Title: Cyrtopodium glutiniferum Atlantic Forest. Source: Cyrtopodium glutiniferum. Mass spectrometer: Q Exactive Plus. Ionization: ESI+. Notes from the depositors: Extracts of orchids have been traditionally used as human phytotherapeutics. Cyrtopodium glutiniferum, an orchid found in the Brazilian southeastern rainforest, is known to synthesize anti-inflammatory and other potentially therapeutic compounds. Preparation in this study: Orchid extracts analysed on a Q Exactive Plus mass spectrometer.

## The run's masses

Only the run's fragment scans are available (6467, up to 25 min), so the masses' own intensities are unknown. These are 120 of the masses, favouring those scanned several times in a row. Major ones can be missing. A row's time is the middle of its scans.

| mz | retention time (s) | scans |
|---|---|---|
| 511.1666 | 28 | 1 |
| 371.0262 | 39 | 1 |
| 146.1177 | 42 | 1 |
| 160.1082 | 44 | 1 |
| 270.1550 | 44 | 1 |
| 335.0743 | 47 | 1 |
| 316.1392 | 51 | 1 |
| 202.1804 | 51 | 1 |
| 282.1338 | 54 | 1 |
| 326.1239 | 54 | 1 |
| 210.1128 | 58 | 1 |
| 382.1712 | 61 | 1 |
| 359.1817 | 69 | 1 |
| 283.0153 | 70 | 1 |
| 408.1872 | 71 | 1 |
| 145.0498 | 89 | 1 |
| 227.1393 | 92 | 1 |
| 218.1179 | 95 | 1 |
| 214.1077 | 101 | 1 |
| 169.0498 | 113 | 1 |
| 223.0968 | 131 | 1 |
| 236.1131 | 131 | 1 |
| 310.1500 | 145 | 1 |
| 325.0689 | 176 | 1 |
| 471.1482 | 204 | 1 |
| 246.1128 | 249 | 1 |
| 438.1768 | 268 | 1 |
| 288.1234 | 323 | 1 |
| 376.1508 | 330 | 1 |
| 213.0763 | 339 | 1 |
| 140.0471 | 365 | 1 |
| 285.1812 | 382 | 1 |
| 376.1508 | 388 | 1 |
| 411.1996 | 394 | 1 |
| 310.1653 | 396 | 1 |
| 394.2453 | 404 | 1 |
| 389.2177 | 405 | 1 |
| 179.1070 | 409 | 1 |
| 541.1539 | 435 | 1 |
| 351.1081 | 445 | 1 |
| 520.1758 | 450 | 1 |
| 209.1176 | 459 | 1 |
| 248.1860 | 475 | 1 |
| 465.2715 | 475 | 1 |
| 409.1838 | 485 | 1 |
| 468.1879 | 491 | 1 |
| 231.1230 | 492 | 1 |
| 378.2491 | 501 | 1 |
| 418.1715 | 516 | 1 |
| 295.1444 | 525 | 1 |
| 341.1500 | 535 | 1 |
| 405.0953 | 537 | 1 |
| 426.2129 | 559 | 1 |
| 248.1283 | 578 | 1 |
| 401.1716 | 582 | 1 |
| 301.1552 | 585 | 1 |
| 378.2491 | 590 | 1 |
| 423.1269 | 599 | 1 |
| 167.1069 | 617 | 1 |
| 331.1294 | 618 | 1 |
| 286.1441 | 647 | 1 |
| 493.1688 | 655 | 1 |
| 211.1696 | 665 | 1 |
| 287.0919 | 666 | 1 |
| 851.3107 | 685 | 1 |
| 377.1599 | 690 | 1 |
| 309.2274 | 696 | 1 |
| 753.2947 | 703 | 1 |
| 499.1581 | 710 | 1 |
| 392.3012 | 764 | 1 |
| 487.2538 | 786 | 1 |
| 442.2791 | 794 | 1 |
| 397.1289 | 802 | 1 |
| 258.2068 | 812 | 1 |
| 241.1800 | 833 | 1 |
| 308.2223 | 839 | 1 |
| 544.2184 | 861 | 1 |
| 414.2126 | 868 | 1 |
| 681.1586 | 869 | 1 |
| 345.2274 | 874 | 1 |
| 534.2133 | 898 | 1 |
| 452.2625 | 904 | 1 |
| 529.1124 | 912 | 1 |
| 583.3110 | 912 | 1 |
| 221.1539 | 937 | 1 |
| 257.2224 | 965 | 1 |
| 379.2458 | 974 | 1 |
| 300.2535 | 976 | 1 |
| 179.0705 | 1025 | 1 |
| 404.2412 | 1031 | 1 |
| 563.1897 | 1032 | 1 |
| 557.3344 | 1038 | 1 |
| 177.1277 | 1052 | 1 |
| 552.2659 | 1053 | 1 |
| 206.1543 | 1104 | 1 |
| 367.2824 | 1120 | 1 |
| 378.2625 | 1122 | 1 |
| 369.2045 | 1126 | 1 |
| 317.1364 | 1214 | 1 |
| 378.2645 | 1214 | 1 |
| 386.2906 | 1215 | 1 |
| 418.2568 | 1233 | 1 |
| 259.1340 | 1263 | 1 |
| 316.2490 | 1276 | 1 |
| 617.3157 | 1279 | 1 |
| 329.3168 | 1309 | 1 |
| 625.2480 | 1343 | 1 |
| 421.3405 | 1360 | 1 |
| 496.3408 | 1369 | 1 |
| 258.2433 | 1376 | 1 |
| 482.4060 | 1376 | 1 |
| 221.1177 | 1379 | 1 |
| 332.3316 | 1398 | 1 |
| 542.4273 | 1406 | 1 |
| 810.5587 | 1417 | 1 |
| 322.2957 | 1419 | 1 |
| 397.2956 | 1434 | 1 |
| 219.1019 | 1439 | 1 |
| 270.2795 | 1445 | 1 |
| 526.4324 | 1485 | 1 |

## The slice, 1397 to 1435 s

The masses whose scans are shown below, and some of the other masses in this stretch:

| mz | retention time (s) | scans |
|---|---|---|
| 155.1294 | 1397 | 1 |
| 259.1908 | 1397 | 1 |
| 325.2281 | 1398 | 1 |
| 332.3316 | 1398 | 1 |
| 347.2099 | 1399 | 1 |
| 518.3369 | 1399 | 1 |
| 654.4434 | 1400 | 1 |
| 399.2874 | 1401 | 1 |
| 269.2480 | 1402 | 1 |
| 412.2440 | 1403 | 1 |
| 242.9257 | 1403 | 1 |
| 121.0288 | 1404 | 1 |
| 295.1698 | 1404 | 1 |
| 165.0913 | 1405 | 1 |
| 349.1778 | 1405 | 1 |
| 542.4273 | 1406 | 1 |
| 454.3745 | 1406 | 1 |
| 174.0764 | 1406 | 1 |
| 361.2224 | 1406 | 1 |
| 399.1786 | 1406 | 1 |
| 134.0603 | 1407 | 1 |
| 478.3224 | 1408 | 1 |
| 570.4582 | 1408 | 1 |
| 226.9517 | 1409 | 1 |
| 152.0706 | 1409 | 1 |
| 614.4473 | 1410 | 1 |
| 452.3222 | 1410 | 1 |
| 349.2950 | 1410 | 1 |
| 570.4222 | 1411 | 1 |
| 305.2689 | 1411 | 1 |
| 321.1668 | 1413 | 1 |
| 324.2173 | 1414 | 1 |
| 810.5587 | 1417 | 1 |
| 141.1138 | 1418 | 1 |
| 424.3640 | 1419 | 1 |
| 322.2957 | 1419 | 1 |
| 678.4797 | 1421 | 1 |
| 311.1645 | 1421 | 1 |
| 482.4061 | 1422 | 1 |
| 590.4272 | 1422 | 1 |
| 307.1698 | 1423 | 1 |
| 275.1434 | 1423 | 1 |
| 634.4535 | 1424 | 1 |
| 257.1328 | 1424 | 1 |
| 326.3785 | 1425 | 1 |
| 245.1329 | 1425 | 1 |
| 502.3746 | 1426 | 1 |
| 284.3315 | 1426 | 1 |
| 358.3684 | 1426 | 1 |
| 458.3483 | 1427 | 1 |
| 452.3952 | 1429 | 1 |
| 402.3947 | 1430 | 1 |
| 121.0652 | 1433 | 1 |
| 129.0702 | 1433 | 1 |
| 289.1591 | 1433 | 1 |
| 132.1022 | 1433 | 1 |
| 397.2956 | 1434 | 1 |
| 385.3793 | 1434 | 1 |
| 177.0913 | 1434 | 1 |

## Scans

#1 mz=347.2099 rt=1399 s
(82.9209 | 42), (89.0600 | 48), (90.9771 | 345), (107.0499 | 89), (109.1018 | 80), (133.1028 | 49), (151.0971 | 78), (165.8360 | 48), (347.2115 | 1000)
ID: Composition C21H28N2NaO+; not identified further. This ion alone may not settle the call.

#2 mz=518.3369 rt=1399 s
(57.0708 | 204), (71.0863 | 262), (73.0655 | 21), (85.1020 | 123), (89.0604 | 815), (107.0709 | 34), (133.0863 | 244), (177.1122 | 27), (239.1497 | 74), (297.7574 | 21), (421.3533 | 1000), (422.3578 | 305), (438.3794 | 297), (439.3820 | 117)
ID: Tentatively CCCCCCCCCCCCCOCCOCCOCCOCCOCCOS(=O)(=O)O or a related isomer (C23H48O9S, [M+NH4]+). Class: Organic sulfuric acids and derivatives. A better scan would help confirm this.
Assigned peaks:
- 57.0708 C4H9+
- 71.0863 C5H11+
- 85.1020 C6H13+
- 89.0604 C4H9O2+
- 133.0863 C6H13O3+
- 239.1497 C10H23O6+
- 421.3533 C23H49O6+ loss of H3NO3S

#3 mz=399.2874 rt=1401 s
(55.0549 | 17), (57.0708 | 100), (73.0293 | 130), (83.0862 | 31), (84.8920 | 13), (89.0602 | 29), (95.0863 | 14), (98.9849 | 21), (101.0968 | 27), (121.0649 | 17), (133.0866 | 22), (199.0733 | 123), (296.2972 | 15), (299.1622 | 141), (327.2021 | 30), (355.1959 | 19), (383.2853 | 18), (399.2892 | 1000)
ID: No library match. No confident formula. By mass alone: 133.0866 C6H13O3+, 101.0968 C6H13O+, 95.0863 C7H11+, 89.0602 C4H9O2+, 83.0862 C6H11+, 55.0549 C4H7+. Commonly read as 133.0866 (polyethylene glycol unit), 89.0602 (polyethylene glycol unit), though other structures fit.

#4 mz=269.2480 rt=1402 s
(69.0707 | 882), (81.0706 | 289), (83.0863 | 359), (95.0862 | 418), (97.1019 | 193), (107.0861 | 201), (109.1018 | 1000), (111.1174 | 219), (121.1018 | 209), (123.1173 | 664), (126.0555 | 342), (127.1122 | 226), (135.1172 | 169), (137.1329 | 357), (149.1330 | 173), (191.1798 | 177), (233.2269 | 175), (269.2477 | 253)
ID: Likely formula C17H32O2 ([M+H]+, ion C17H33O2+).
Possible structures for C17H32O2 [M+H]+ (probability):
- CC(O)CC1C(C)(O)CCC2C(C)(C)CCCC21C, p=0.16
- none of these, p=0.84
Assigned peaks:
- 69.0707 C5H9+
- 81.0706 C6H9+
- 83.0863 C6H11+
- 95.0862 C7H11+
- 97.1019 C7H13+
- 107.0861 C8H11+
- 109.1018 C8H13+
- 111.1174 C8H15+
- 121.1018 C9H13+
- 123.1173 C9H15+
- 127.1122 C8H15O+
- 135.1172 C10H15+
- 137.1329 C10H17+
- 191.1798 C14H23+
- 233.2269 C17H29+ loss of 2 H2O
- 269.2477 precursor

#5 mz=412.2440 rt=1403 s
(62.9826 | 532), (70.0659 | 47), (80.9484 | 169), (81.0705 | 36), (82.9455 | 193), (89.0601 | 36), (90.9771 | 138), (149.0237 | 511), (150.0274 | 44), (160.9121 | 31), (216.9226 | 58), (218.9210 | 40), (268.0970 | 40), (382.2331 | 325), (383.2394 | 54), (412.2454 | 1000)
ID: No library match. No confident formula. By mass alone: 149.0237 C8H5O3+, 89.0601 C4H9O2+, 81.0705 C6H9+. Commonly read as 149.0237 (phthalate), though other structures fit.

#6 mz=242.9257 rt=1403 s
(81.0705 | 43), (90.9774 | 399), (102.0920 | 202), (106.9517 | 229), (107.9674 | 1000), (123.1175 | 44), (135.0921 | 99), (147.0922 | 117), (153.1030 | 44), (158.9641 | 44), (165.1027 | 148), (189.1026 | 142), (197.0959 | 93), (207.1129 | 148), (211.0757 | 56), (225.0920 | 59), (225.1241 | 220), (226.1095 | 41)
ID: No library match. No confident formula.

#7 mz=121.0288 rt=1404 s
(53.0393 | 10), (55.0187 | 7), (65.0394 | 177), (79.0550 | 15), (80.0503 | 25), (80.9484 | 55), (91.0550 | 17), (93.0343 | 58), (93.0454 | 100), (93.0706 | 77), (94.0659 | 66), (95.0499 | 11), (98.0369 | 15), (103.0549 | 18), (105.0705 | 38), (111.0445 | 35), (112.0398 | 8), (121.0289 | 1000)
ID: Tentatively Salicylic acid, O=C(O)c1ccccc1O or a related isomer (C7H6O3, [M+H-H2O]+).

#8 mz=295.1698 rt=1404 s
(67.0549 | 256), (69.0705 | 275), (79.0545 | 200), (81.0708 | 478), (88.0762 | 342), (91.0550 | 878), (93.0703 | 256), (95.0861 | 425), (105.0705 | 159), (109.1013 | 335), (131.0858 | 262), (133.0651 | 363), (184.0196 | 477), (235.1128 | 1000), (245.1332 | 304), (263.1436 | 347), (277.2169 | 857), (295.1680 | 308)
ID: Tentative composition C20H23O2+.
Assigned peaks:
- 67.0549 C5H7+
- 69.0705 C5H9+
- 79.0545 C6H7+
- 81.0708 C6H9+
- 91.0550 C7H7+
- 93.0703 C7H9+
- 95.0861 C7H11+
- 105.0705 C8H9+
- 109.1013 C8H13+
- 131.0858 C10H11+
- 133.0651 C9H9O+
- 235.1128 C17H15O+ loss of C3H8O
- 245.1332 C19H17+
- 263.1436 C19H19O+ loss of CH4O
- 295.1680 precursor

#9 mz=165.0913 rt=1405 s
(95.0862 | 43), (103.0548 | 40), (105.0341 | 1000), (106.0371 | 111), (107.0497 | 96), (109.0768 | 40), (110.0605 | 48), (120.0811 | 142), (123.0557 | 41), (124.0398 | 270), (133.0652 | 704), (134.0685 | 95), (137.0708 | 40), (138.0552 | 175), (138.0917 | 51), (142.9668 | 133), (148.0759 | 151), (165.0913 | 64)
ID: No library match. Ranked ion formulas (unconfirmed): C10H13O2+, score 0.34. Losses from the precursor: CH4O to 133.0652. By mass alone: 120.0811 C8H10N+, 107.0497 C7H7O+.

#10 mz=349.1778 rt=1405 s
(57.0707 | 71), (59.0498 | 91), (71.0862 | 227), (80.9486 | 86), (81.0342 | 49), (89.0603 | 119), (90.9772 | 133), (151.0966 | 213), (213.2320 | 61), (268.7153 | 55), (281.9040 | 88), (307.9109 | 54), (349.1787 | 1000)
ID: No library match. No confident formula. By mass alone: 89.0603 C4H9O2+, 81.0342 C5H5O+, 71.0862 C5H11+, 59.0498 C3H7O+. Commonly read as 89.0603 (polyethylene glycol unit), though other structures fit.

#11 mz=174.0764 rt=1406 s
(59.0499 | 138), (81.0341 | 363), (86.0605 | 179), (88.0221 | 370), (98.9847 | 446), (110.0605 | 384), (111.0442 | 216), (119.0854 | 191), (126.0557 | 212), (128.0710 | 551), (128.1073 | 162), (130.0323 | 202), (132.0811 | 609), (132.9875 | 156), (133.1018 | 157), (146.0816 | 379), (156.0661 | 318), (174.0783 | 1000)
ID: Tentative composition C7H12NO4+.
Assigned peaks:
- 59.0499 C3H7O+
- 81.0341 C5H5O+ loss of C2H7NO3
- 86.0605 C4H8NO+ loss of C3H4O3
- 110.0605 C6H8NO+ loss of CH2O2 + H2O
- 111.0442 C6H7O2+ loss of CH5NO2
- 126.0557 C6H8NO2+ loss of CH4O2
- 128.0710 C6H10NO2+ loss of CH2O2
- 146.0816 C6H12NO3+ loss of CO
- 156.0661 C7H10NO3+ loss of H2O
- 174.0783 precursor

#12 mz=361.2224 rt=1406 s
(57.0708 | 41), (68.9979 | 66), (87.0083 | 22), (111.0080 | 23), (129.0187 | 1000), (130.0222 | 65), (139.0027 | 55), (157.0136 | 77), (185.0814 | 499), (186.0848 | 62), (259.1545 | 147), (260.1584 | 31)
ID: Tributyl citrate, C18H32O7, [M+H]+, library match (level 2). SMILES CCCCOC(=O)CC(O)(CC(=O)OCCCC)C(=O)OCCCC. Class: Carboxylic acids and derivatives.
Assigned peaks:
- 57.0708 C4H9+ from *CCCC
- 68.9979 C3HO2+
- 111.0080 C5H3O3+
- 129.0187 C5H5O4+
- 157.0136 C6H5O5+
- 185.0814 C9H13O4+

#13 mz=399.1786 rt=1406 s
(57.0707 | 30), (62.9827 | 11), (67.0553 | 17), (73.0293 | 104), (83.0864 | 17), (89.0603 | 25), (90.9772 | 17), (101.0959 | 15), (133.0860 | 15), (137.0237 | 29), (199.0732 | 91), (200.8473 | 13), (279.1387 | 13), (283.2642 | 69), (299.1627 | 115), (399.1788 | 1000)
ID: Elutes with scan 12, and the two masses fit one molecule, C18H32O7, as [M+H]+ there and [M+K]+ here. [M+K]+ of C18H32O7, probably Tributyl citrate, CCCCOC(=O)CC(O)(CC(=O)OCCCC)C(=O)OCCCC. Class: Carboxylic acids and derivatives. This ion alone may not settle the call.
Assigned peaks:
- 57.0707 C4H9+ from *CCCC
- 67.0553 C5H7+
- 73.0293 C3H5O2+
- 83.0864 C6H11+
- 89.0603 C4H9O2+
- 101.0959 C6H13O+
- 133.0860 C6H13O3+
- 137.0237 C7H5O3+
- 199.0732 C8H16KO3+
- 299.1627 C14H28KO4+
- 399.1788 precursor

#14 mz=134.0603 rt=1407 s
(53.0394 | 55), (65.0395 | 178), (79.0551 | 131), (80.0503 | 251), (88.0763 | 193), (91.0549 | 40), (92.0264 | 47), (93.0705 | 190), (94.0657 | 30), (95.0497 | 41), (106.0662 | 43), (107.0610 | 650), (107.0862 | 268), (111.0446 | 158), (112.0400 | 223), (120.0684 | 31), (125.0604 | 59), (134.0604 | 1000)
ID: Composition C8H8NO+; not identified further.

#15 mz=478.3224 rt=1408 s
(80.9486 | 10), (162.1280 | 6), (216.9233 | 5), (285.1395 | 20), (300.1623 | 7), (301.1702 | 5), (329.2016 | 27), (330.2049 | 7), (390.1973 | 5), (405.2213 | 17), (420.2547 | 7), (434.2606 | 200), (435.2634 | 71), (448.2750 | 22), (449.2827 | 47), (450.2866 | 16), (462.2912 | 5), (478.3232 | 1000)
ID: [M+H]+ of C33H39N3; best candidate, uncertain: CCN=C1C=CC(=C(c2ccc(N(CC)CC)cc2)c2ccc(N(CC)CC)cc2)c2ccccc21. Class: Benzene and substituted derivatives.
Possible structures (probability):
- CCN=C1C=CC(=C(c2ccc(N(CC)CC)cc2)c2ccc(N(CC)CC)cc2)c2ccccc21 as [M+H]+, p=0.53
- cascade blue, CCNc1cc(C(=C2C=CC(=[N+](CC)CC)C=C2)c2ccc(N(CC)CC)cc2)cc2ccccc12 as [M]+, p=0.08
- CCN=C1C=C(c2ccc(N(CC)CC)cc2)C(=Cc2ccc(N(CC)CC)cc2)c2ccccc21 as [M+H]+, p=0.06
- none of these, p=0.33
Assigned peaks:
- 285.1395 C20H17N2+
- 434.2606 C30H32N3+ loss of C3H8
- 478.3232 precursor

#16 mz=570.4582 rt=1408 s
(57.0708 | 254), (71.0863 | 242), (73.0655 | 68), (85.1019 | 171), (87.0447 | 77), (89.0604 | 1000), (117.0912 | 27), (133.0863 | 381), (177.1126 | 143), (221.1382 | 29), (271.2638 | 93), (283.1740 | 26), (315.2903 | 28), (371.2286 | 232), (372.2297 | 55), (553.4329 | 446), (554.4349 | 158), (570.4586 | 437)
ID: Likely formula C29H60O9 ([M+NH4]+, ion C29H64NO9+). Class: Organooxygen compounds.
Possible structures for C29H60O9 [M+NH4]+ (probability):
- CCCCCCCCCCCCCOCCOCCOCCOCCOCCOCCOCCOCCO, p=0.22
- CCCCCCCCCCCC(C)OCCOCCOCCOCCOCCOCCOCCOCCO, p=0.15
- none of these, p=0.63
Assigned peaks:
- 57.0708 C4H9+
- 71.0863 C5H11+
- 73.0655 C4H9O+
- 85.1019 C6H13+
- 87.0447 C4H7O2+
- 89.0604 C4H9O2+
- 133.0863 C6H13O3+
- 177.1126 C8H17O4+
- 271.2638 C17H35O2+
- 371.2286 C16H35O9+
- 553.4329 C29H61O9+ loss of NH3
- 570.4586 precursor

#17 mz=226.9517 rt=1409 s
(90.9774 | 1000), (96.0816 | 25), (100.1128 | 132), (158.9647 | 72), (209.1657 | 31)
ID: Likely salt cluster ion.

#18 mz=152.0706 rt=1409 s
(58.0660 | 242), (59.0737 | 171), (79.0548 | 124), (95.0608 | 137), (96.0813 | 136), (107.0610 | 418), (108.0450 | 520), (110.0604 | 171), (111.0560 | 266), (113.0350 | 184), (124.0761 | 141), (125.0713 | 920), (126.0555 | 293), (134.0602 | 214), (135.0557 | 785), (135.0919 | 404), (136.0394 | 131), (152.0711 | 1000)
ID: Composition C8H10NO2+; not identified further.

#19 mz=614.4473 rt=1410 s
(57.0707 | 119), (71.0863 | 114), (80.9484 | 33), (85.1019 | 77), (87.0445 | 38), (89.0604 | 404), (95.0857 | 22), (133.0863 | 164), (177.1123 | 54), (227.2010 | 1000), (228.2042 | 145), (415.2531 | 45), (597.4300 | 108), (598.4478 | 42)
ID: Tentatively CCCCCCCCCCCC(=O)OCCOCCOCCOCCOCCOCCOCCOCCOCCO or a related isomer (C30H60O11, [M+NH4]+). Class: Fatty Acyls.
Assigned peaks:
- 57.0707 C4H9+
- 71.0863 C5H11+
- 85.1019 C6H13+
- 89.0604 C4H9O2+
- 133.0863 C6H13O3+
- 177.1123 C8H17O4+
- 227.2010 C14H27O2+

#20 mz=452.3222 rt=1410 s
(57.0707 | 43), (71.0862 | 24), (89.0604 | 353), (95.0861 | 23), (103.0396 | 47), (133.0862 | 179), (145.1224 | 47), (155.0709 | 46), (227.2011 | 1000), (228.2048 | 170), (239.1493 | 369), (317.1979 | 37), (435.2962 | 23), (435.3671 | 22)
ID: Tentative composition C22H46NO8+.
Assigned peaks:
- 57.0707 C4H9+
- 89.0604 C4H9O2+
- 103.0396 C4H7O3+
- 133.0862 C6H13O3+
- 145.1224 C8H17O2+
- 155.0709 C8H11O3+
- 227.2011 C14H27O2+
- 239.1493 C10H23O6+

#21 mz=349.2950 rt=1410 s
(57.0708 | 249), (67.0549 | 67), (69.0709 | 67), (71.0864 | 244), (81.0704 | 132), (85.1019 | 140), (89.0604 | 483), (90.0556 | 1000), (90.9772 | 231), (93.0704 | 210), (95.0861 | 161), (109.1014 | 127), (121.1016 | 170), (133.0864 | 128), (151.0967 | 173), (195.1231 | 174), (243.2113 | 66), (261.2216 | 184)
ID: Tentative composition C19H41O5+. A better scan would help confirm this.
Possible structures for C19H40O5 [M+H]+ (probability):
- 2-[2-[2-(2-undecoxyethoxy)ethoxy]ethoxy]ethanol, CCCCCCCCCCCOCCOCCOCCOCCO, p=0.38
- none of these, p=0.62
Assigned peaks:
- 57.0708 C4H9+
- 67.0549 C5H7+
- 69.0709 C5H9+
- 71.0864 C5H11+
- 81.0704 C6H9+
- 85.1019 C6H13+
- 93.0704 C7H9+
- 95.0861 C7H11+
- 109.1014 C8H13+
- 121.1016 C9H13+
- 151.0967 C6H15O4+
- 195.1231 C8H19O5+

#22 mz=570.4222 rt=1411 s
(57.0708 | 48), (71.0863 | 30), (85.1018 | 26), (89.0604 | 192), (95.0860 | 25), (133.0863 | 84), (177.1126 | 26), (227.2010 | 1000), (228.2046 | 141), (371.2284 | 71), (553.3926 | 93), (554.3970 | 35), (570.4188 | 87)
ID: Likely CCCCCCCCCCCC(=O)OCCOCCOCCOCCOCCOCCOCCOCCO or a close isomer (C28H56O10, [M+NH4]+). Class: Fatty Acyls.
Assigned peaks:
- 57.0708 C4H9+
- 89.0604 C4H9O2+
- 133.0863 C6H13O3+
- 227.2010 C14H27O2+
- 371.2284 C16H35O9+
- 570.4188 precursor

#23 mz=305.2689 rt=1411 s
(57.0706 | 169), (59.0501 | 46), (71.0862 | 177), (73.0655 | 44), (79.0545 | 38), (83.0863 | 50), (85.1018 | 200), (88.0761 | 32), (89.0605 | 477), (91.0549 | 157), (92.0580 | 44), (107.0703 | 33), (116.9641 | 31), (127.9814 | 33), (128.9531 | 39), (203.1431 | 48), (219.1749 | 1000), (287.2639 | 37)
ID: Tentative composition C17H37O4+. Class: Organooxygen compounds.
Possible structures for C17H36O4 [M+H]+ (probability):
- 2-[2-(2-undecoxyethoxy)ethoxy]ethanol, CCCCCCCCCCCOCCOCCOCCO, p=0.11
- none of these, p=0.89
Assigned peaks:
- 57.0706 C4H9+
- 59.0501 C3H7O+
- 71.0862 C5H11+
- 73.0655 C4H9O+
- 83.0863 C6H11+
- 85.1018 C6H13+
- 91.0549 C7H7+

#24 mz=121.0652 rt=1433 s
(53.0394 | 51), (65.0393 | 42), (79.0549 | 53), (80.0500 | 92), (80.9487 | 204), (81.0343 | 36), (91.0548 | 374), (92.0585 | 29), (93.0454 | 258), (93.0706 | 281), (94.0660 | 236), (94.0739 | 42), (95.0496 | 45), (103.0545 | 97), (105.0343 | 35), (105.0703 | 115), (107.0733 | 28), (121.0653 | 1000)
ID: Composition C8H9O+; not identified further.

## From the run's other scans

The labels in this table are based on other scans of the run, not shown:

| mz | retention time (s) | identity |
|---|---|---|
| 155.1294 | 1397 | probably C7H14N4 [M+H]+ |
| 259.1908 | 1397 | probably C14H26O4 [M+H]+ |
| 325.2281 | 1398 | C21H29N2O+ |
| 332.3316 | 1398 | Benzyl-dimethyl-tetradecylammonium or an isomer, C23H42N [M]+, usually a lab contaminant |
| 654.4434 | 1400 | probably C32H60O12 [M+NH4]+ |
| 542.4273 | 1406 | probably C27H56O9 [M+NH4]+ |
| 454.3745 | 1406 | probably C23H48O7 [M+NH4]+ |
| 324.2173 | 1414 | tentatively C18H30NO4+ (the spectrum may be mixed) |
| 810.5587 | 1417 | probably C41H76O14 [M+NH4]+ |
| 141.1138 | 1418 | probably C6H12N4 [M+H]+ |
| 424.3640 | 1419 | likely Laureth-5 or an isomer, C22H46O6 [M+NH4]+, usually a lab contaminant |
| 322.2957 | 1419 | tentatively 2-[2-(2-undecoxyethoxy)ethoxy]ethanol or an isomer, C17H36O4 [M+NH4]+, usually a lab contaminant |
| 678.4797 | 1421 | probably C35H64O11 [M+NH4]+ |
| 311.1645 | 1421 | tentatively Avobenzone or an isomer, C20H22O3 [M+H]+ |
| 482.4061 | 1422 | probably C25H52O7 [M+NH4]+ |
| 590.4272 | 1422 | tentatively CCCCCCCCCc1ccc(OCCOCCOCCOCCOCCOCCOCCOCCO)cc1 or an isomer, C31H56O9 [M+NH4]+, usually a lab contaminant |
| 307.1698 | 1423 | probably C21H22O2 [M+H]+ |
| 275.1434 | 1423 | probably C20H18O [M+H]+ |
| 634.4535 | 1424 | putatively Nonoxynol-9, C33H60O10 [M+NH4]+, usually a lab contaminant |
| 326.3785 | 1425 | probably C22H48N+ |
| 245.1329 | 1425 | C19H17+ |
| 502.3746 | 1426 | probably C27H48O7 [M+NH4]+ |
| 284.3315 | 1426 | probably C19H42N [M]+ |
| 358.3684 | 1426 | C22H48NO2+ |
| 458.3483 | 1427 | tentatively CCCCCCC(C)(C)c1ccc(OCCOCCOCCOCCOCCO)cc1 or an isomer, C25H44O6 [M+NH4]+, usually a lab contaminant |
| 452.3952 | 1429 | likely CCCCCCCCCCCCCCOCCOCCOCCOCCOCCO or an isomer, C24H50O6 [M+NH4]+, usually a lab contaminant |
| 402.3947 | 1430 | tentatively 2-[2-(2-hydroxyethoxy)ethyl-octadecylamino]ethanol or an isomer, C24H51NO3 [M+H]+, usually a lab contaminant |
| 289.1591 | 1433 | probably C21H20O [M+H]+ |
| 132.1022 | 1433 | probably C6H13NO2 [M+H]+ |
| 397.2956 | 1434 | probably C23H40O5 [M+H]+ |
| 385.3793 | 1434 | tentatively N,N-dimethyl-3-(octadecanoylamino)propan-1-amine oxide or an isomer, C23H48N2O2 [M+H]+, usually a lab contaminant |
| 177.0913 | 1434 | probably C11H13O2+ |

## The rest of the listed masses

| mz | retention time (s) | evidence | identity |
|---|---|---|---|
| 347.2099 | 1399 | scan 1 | probably C21H28N2NaO+ |
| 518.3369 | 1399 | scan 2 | tentatively CCCCCCCCCCCCCOCCOCCOCCOCCOCCOS(=O)(=O)O or an isomer, C23H48O9S [M+NH4]+, usually a lab contaminant |
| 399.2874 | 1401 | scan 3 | unknown |
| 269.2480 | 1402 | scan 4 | probably C17H32O2 [M+H]+ |
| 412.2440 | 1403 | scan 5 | unknown |
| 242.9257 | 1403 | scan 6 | unknown |
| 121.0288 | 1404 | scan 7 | tentatively Salicylic acid or an isomer, C7H6O3 [M+H-H2O]+ |
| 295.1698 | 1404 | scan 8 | tentatively C20H23O2+ |
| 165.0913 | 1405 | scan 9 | unknown |
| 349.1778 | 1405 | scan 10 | unknown |
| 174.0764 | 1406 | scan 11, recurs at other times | tentatively C7H12NO4+ (perhaps background, or a peak's tail) |
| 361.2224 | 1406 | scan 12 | putatively Tributyl citrate, C18H32O7 [M+H]+, usually a lab contaminant |
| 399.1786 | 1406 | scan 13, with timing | probably [M+K]+ of the molecule that gives 361.2224 (putatively Tributyl citrate), usually a lab contaminant |
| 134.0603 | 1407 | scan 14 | probably C8H8NO+ |
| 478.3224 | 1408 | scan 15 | tentatively CCN=C1C=CC(=C(c2ccc(N(CC)CC)cc2)c2ccc(N(CC)CC)cc2)c2ccccc21, C33H39N3 [M+H]+, usually a lab contaminant |
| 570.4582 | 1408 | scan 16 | probably C29H60O9 [M+NH4]+ |
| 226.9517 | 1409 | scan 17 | probably a salt cluster ion |
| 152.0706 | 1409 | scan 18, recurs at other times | probably C8H10NO2+ (perhaps background, or a peak's tail) |
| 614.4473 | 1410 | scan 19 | tentatively CCCCCCCCCCCC(=O)OCCOCCOCCOCCOCCOCCOCCOCCOCCO or an isomer, C30H60O11 [M+NH4]+, usually a lab contaminant |
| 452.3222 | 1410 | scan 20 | tentatively C22H46NO8+ |
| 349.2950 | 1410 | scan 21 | tentatively C19H41O5+ |
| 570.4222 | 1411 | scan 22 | likely CCCCCCCCCCCC(=O)OCCOCCOCCOCCOCCOCCOCCOCCO or an isomer, C28H56O10 [M+NH4]+, usually a lab contaminant |
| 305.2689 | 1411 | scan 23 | tentatively C17H37O4+ |
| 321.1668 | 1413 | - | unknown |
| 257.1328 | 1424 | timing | probably [M+H-H2O]+ of the molecule that gives 275.1434 (C20H18O) |
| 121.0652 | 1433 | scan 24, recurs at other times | probably C8H9O+ (perhaps background, or a peak's tail) |
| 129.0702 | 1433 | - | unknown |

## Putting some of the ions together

- At 1406 s, 2 masses probably come from one molecule, putatively Tributyl citrate (C18H32O7), usually a lab contaminant: 361.2224 [M+H]+ and 399.1786 [M+K]+.
- At 1423 s, 2 masses probably come from one molecule, C20H18O: 275.1434 [M+H]+ and 257.1328 [M+H-H2O]+.